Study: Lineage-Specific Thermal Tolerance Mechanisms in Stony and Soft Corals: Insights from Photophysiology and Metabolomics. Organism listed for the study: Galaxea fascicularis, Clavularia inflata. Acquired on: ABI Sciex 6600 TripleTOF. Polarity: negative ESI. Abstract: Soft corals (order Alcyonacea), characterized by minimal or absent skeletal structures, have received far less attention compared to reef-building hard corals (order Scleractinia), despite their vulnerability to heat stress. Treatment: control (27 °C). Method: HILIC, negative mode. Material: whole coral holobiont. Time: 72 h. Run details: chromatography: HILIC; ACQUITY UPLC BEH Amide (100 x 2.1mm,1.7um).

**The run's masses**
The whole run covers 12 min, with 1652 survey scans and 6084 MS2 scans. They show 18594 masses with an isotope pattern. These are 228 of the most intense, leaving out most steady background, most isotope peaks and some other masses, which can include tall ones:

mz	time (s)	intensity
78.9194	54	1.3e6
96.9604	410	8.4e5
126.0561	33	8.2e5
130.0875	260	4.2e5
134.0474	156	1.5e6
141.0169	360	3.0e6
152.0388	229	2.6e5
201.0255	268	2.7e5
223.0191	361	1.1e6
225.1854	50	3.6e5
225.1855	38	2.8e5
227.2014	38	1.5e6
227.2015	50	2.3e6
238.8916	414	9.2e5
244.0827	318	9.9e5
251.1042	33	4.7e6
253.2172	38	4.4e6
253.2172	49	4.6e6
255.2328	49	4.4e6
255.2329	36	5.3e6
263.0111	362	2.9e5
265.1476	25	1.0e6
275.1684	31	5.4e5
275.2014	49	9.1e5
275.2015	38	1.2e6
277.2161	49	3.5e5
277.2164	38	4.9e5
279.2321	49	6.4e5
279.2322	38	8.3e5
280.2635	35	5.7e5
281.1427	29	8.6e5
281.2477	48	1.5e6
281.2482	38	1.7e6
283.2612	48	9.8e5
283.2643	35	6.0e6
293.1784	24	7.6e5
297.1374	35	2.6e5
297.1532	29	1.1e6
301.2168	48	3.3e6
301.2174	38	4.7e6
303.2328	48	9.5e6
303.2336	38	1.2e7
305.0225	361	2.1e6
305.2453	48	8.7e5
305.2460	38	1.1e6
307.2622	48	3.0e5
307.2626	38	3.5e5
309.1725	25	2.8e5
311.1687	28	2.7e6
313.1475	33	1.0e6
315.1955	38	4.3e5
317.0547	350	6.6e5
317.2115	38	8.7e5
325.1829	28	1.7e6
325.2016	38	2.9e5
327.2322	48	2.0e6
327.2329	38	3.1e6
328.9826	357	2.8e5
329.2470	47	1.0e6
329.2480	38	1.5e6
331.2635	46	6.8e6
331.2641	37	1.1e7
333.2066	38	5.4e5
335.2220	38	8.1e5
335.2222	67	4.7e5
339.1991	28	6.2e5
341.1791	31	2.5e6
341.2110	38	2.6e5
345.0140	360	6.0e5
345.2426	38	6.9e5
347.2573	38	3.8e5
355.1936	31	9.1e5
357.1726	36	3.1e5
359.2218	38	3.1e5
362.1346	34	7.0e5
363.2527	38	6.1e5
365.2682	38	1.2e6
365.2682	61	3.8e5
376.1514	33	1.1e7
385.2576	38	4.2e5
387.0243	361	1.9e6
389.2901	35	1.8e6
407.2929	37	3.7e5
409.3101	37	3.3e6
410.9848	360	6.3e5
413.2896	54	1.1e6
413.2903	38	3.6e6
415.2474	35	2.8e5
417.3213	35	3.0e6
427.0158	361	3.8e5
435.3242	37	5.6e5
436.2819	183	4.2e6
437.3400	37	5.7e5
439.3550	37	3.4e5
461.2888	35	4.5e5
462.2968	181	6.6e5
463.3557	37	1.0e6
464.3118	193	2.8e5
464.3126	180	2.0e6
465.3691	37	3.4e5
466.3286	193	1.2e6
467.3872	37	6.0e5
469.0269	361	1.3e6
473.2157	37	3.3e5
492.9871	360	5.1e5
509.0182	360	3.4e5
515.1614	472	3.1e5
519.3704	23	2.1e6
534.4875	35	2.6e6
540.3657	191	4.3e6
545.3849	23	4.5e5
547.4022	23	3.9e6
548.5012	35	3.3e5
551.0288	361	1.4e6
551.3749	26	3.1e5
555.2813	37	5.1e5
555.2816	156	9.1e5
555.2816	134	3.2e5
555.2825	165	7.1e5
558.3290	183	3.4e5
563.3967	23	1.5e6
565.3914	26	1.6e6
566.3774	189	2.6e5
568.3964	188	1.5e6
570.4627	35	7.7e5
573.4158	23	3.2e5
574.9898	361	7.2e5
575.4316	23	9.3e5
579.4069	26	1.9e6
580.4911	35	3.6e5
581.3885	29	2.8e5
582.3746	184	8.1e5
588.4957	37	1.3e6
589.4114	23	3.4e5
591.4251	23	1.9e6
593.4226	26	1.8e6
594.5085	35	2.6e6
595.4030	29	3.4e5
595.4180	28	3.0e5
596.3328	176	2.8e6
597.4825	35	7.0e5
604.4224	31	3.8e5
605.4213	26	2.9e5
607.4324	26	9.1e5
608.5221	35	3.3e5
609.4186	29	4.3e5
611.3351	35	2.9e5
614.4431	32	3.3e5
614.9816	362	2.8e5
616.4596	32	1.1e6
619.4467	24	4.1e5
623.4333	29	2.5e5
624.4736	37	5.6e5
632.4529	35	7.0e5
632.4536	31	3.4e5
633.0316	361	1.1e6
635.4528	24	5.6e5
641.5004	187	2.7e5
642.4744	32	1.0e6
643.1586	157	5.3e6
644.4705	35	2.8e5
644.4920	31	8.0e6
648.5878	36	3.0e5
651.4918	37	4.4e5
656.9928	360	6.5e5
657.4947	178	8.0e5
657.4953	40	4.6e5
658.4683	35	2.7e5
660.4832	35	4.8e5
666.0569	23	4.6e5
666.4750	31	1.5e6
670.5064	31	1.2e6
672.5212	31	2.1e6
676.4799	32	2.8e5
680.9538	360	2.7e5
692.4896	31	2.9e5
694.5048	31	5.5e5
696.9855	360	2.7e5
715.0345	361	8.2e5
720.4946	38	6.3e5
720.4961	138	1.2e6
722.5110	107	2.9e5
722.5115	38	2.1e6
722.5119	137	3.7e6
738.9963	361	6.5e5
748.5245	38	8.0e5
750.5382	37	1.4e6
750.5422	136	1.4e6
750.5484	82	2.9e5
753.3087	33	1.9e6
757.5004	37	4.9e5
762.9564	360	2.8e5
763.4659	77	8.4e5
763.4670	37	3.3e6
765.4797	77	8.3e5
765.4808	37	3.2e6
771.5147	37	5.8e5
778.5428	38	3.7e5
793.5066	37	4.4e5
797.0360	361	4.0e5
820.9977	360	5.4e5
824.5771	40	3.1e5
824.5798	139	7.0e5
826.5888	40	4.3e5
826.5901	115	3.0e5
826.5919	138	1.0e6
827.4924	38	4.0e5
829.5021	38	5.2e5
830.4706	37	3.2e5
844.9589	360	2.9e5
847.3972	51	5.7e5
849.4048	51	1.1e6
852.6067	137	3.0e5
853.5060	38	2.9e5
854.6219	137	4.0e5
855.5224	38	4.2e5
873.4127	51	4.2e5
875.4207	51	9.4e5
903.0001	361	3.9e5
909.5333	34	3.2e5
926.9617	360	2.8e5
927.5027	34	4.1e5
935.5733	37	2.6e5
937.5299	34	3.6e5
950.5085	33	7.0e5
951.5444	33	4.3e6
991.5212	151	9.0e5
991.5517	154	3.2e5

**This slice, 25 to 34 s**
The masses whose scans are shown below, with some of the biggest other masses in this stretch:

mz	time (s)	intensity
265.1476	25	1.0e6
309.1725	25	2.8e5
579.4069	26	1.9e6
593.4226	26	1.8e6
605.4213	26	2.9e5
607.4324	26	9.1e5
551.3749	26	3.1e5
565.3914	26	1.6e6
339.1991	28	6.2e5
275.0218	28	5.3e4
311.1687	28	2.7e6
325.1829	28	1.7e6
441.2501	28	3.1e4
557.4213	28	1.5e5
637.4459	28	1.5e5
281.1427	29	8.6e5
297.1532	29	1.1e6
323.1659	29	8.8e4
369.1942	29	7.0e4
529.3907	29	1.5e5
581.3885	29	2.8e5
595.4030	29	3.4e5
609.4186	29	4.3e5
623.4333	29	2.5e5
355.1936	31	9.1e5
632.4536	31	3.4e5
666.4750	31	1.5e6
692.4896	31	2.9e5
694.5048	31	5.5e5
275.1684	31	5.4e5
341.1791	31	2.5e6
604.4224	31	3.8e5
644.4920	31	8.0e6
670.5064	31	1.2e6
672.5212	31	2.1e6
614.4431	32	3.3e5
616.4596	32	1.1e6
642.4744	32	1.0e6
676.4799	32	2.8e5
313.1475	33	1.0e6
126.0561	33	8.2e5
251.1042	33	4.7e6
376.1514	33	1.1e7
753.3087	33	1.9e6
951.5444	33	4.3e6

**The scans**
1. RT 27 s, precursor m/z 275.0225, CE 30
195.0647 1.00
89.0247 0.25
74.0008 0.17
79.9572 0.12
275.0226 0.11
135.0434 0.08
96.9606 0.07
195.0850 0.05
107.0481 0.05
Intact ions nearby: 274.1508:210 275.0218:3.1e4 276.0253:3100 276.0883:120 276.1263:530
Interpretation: Likely formula C10H12O7S ([M-H]-, ion C10H11O7S-).
Peak formulas, by exact mass: 275.0226 = precursor; 195.0647 = C10H11O4- (SO3 lost); 96.9606 = HO4S- (C10H10O3 lost); 89.0247 = C3H5O3- (C7H6O4S lost)
Structure candidates for C10H12O7S [M-H]-, most likely first: COC(=O)C(O)Cc1ccc(OS(=O)(=O)O)cc1 (in silico), p=16%; something else, p=84%

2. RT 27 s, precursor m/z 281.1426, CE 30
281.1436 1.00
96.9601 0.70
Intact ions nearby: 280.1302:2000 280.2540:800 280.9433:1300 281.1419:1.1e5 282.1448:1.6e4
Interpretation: Likely formula C12H26O5S ([M-H]-, ion C12H25O5S-). Likely class: Organic sulfuric acids and derivatives.
Peak formulas, by exact mass: 281.1436 = precursor; 96.9601 = HO4S- (C12H24O lost)
Structure candidates for C12H26O5S [M-H]-, most likely first: 12-hydroxydodecyl hydrogen sulfate, O=S(=O)(O)OCCCCCCCCCCCCO, p=12%; 2-hydroxydodecyl hydrogen sulfate, CCCCCCCCCCC(O)COS(=O)(=O)O, p=6%; something else, p=82%

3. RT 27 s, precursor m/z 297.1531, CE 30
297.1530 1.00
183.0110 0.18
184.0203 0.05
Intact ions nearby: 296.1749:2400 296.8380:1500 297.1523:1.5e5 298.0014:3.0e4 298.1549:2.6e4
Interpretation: Likely formula C16H26O3S ([M-H]-, ion C16H25O3S-). Likely class: Benzene and substituted derivatives.
Peak formulas, by exact mass: 297.1530 = precursor; 184.0203 = C8H8O3S-•; 183.0110 = C8H7O3S- (C8H18 lost)
Structure candidates for C16H26O3S [M-H]-, most likely first: 4-decan-2-ylbenzenesulfonic acid, CCCCCCCCC(C)c1ccc(S(=O)(=O)O)cc1, p=18%; 4-decan-3-ylbenzenesulfonic acid, CCCCCCCC(CC)c1ccc(S(=O)(=O)O)cc1, p=7%; C10-LAS, CCCCCCC(CCC)c1ccc(S(=O)(=O)O)cc1, p=5%; 4-decan-5-ylbenzenesulfonic acid, CCCCCC(CCCC)c1ccc(S(=O)(=O)O)cc1, p=3%; something else, p=67%

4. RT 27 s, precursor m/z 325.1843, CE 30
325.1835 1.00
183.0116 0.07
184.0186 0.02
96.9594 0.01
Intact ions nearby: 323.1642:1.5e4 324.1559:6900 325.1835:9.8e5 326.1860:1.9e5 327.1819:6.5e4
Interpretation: Tentatively Dodecylbenzenesulfonic acid, CCCCCCCCCCCCc1ccc(S(=O)(=O)O)cc1 or a related isomer (C18H30O3S, [M-H]-). Likely class: Benzene and substituted derivatives.
Peak formulas, by exact mass: 325.1835 = precursor; 184.0186 = C8H8O3S-•; 183.0116 = C8H7O3S- (C10H22 lost)
Structure candidates for C18H30O3S [M-H]-, most likely first: Dodecylbenzenesulfonic acid, CCCCCCCCCCCCc1ccc(S(=O)(=O)O)cc1, p=48%; 4-dodecan-3-ylbenzenesulfonic acid, CCCCCCCCCC(CC)c1ccc(S(=O)(=O)O)cc1, p=11%; 4-(4,6,8-trimethylnonan-2-yl)benzenesulfonic acid, CC(C)CC(C)CC(C)CC(C)c1ccc(S(=O)(=O)O)cc1, p=5%; something else, p=36%

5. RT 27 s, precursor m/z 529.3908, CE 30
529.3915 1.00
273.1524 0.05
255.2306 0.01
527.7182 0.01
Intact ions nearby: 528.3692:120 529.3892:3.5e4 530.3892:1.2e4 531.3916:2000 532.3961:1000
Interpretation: Best ion formula, uncertain: C30H57O5S-.
Peak formulas, by exact mass: 529.3915 = precursor; 273.1524 = C14H25O3S-

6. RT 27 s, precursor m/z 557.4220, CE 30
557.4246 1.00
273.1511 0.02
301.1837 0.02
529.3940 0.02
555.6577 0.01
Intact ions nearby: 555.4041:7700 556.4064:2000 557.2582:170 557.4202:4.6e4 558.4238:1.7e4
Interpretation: Best ion formula, uncertain: C35H57O5-. This ion alone may not settle the call.

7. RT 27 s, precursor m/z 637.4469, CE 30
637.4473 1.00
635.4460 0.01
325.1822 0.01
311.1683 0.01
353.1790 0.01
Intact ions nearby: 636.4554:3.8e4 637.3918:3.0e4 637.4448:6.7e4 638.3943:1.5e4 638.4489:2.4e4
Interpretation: Best ion formula, uncertain: C40H61O6-. This scan alone may not settle the call.

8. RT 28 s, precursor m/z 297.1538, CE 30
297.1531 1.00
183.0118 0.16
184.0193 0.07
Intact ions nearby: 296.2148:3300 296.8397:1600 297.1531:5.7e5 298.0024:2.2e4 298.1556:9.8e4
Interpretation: Likely formula C16H26O3S ([M-H]-, ion C16H25O3S-). Likely class: Benzene and substituted derivatives.
Peak formulas, by exact mass: 297.1531 = precursor; 184.0193 = C8H8O3S-•; 183.0118 = C8H7O3S- (C8H18 lost)
Structure candidates for C16H26O3S [M-H]-, most likely first: 4-decan-2-ylbenzenesulfonic acid, CCCCCCCCC(C)c1ccc(S(=O)(=O)O)cc1, p=18%; 4-decan-3-ylbenzenesulfonic acid, CCCCCCCC(CC)c1ccc(S(=O)(=O)O)cc1, p=7%; C10-LAS, CCCCCCC(CCC)c1ccc(S(=O)(=O)O)cc1, p=5%; 4-decan-5-ylbenzenesulfonic acid, CCCCCC(CCCC)c1ccc(S(=O)(=O)O)cc1, p=3%; something else, p=67%

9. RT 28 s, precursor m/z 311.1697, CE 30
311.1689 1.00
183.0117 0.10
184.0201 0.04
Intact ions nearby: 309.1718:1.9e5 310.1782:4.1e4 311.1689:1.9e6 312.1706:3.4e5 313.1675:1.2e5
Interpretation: Tentatively 4-undecan-2-ylbenzenesulfonic acid, CCCCCCCCCC(C)c1ccc(S(=O)(=O)O)cc1 or a related isomer (C17H28O3S, [M-H]-). Likely class: Benzene and substituted derivatives.
Peak formulas, by exact mass: 311.1689 = precursor; 184.0201 = C8H8O3S-•; 183.0117 = C8H7O3S- (C9H20 lost)
Structure candidates for C17H28O3S [M-H]-, most likely first: 4-undecan-2-ylbenzenesulfonic acid, CCCCCCCCCC(C)c1ccc(S(=O)(=O)O)cc1, p=16%; 4-undecan-3-ylbenzenesulfonic acid, CCCCCCCCC(CC)c1ccc(S(=O)(=O)O)cc1, p=5%; C11-LAS, CCCCCCC(CCCC)c1ccc(S(=O)(=O)O)cc1, p=4%; something else, p=75%

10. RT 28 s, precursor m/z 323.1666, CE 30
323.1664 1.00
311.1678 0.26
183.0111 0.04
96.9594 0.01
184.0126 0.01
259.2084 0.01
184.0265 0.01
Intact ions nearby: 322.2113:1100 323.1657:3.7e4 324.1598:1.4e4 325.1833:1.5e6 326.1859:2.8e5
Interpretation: Best ion formula, uncertain: C18H27O3S-. This scan alone may not settle the call.
Peak formulas, by exact mass: 323.1664 = precursor; 183.0111 = C8H7O3S- (C10H20 lost)
Structure candidates for C18H28O3S [M-H]-, most likely first: 4-[6-(3-methylcyclopentyl)hexan-3-yl]benzenesulfonic acid, CCC(CCCC1CCC(C)C1)c1ccc(S(=O)(=O)O)cc1, p=12%; 4-[6-(3-methylcyclopentyl)hexan-2-yl]benzenesulfonic acid, CC1CCC(CCCCC(C)c2ccc(S(=O)(=O)O)cc2)C1, p=4%; 4-(7-cyclopentylheptan-2-yl)benzenesulfonic acid, CC(CCCCCC1CCCC1)c1ccc(S(=O)(=O)O)cc1, p=4%; CCCCCCCC1CCC(C)c2ccc(S(=O)(=O)O)cc21, p=3%; something else, p=77%

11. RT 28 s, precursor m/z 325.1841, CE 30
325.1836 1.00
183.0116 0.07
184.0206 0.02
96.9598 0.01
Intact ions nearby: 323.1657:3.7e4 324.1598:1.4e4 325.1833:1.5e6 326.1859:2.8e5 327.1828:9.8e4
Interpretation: Tentatively Dodecylbenzenesulfonic acid, CCCCCCCCCCCCc1ccc(S(=O)(=O)O)cc1 or a related isomer (C18H30O3S, [M-H]-). Likely class: Benzene and substituted derivatives.
Peak formulas, by exact mass: 325.1836 = precursor; 184.0206 = C8H8O3S-•; 183.0116 = C8H7O3S- (C10H22 lost)
Structure candidates for C18H30O3S [M-H]-, most likely first: Dodecylbenzenesulfonic acid, CCCCCCCCCCCCc1ccc(S(=O)(=O)O)cc1, p=48%; 4-dodecan-3-ylbenzenesulfonic acid, CCCCCCCCCC(CC)c1ccc(S(=O)(=O)O)cc1, p=8%; 2-dodecylbenzenesulfonic acid, CCCCCCCCCCCCc1ccccc1S(=O)(=O)O, p=5%; 4-(4,6,8-trimethylnonan-2-yl)benzenesulfonic acid, CC(C)CC(C)CC(C)CC(C)c1ccc(S(=O)(=O)O)cc1, p=4%; something else, p=35%

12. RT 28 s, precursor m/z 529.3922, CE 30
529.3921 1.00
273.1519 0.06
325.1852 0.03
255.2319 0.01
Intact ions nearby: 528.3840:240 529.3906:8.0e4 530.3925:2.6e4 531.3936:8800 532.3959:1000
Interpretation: The ion is C33H53O5-. This scan alone may not settle the call.

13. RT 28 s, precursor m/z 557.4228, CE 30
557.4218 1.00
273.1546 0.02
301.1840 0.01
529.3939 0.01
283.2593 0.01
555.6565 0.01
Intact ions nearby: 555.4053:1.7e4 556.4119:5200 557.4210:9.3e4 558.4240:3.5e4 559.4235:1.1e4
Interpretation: Best ion formula, uncertain: C35H57O5-. This ion alone may not settle the call.

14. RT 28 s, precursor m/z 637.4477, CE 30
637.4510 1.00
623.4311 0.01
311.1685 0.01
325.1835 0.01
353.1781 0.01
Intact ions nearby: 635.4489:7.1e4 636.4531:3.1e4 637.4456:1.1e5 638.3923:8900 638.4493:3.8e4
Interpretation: Best ion formula, uncertain: C40H61O6-. This scan alone may not settle the call.
Peak formulas, by exact mass: 637.4510 = precursor; 623.4311 = C39H59O6- (CH2 lost); 353.1781 = C22H25O4-
Structure candidates for C40H62O6 [M-H]-, most likely first: CC(C)(C)c1cc(O)cc(C(C)(C)C)c1CCC(=O)OCCCCCCOC(=O)CCc1c(C(C)(C)C)cc(O)cc1C(C)(C)C, p=10%; something else, p=90%

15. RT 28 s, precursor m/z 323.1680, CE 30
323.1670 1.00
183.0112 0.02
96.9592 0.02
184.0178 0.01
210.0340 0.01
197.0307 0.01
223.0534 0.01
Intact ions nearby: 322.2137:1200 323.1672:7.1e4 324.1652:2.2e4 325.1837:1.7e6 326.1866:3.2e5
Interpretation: The ion is C18H27O3S-. This ion alone may not settle the call.

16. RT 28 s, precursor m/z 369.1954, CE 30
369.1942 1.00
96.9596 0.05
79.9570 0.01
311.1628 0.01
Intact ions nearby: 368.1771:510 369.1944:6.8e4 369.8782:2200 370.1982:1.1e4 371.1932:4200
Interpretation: Tentatively C12-ae1s (tentative), CCCCCCCCCCCCOCCOS(=O)(=O)O or a related isomer (C14H30O5S, [M+CH3COO]-). This ion alone may not settle the call.
Peak formulas, by exact mass: 369.1942 = precursor; 96.9596 = HO4S-

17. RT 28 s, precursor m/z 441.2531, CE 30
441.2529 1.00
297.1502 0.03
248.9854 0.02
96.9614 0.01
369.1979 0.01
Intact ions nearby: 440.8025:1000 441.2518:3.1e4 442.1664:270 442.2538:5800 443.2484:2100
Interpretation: Best ion formula, uncertain: C20H41O8S-. This ion alone may not settle the call.

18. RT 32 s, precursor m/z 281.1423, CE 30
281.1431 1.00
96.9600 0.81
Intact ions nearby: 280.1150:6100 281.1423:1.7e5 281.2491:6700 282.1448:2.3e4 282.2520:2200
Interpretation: Best ion formula, uncertain: C12H25O5S-.
Peak formulas, by exact mass: 281.1431 = precursor; 96.9600 = HO4S- (C12H24O lost)
Structure candidates for C12H26O5S [M-H]-, most likely first: 10-hydroxydodecyl hydrogen sulfate, CCC(O)CCCCCCCCCOS(=O)(=O)O, p=16%; 2-hydroxydodecyl hydrogen sulfate, CCCCCCCCCCC(O)COS(=O)(=O)O, p=4%; 6-hydroxydodecyl hydrogen sulfate, CCCCCCC(O)CCCCCOS(=O)(=O)O, p=4%; 12-hydroxydodecyl hydrogen sulfate, O=S(=O)(O)OCCCCCCCCCCCCO, p=3%; something else, p=73%

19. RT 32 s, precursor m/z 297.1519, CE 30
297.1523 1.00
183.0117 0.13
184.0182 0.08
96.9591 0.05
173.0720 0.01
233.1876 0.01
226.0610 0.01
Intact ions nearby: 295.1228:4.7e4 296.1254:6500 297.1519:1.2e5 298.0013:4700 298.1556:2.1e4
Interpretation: Tentatively 4-decan-3-ylbenzenesulfonic acid, CCCCCCCC(CC)c1ccc(S(=O)(=O)O)cc1 or a related isomer (C16H26O3S, [M-H]-). Likely class: Benzene and substituted derivatives. This scan alone may not settle the call.
Peak formulas, by exact mass: 297.1523 = precursor; 183.0117 = C8H7O3S- (C8H18 lost)

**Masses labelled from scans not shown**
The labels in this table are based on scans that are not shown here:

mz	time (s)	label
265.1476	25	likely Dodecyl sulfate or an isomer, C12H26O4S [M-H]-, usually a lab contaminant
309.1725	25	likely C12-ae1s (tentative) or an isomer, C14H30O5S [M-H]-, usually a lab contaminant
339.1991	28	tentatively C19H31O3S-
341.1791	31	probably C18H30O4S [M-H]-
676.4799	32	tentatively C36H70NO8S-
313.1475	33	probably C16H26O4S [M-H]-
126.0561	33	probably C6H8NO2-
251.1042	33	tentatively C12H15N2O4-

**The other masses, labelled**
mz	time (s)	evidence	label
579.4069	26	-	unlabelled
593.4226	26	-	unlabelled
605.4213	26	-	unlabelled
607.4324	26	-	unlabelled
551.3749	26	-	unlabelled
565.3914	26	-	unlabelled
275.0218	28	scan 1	probably C10H12O7S [M-H]-
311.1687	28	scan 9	tentatively 4-undecan-2-ylbenzenesulfonic acid or an isomer, C17H28O3S [M-H]-, usually a lab contaminant
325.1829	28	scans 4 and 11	tentatively Dodecylbenzenesulfonic acid or an isomer, C18H30O3S [M-H]-, usually a lab contaminant
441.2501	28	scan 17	tentatively C20H41O8S-
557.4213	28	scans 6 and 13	tentatively C35H57O5-
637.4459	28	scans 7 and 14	tentatively C40H61O6-
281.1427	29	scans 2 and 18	probably C12H26O5S [M-H]-
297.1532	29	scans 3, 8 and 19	tentatively 4-decan-3-ylbenzenesulfonic acid or an isomer, C16H26O3S [M-H]-, usually a lab contaminant
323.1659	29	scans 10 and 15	tentatively C18H27O3S-
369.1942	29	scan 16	tentatively C12-ae1s (tentative) or an isomer, C14H30O5S [M+CH3COO]-, usually a lab contaminant
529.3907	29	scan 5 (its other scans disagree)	tentatively C30H57O5S-
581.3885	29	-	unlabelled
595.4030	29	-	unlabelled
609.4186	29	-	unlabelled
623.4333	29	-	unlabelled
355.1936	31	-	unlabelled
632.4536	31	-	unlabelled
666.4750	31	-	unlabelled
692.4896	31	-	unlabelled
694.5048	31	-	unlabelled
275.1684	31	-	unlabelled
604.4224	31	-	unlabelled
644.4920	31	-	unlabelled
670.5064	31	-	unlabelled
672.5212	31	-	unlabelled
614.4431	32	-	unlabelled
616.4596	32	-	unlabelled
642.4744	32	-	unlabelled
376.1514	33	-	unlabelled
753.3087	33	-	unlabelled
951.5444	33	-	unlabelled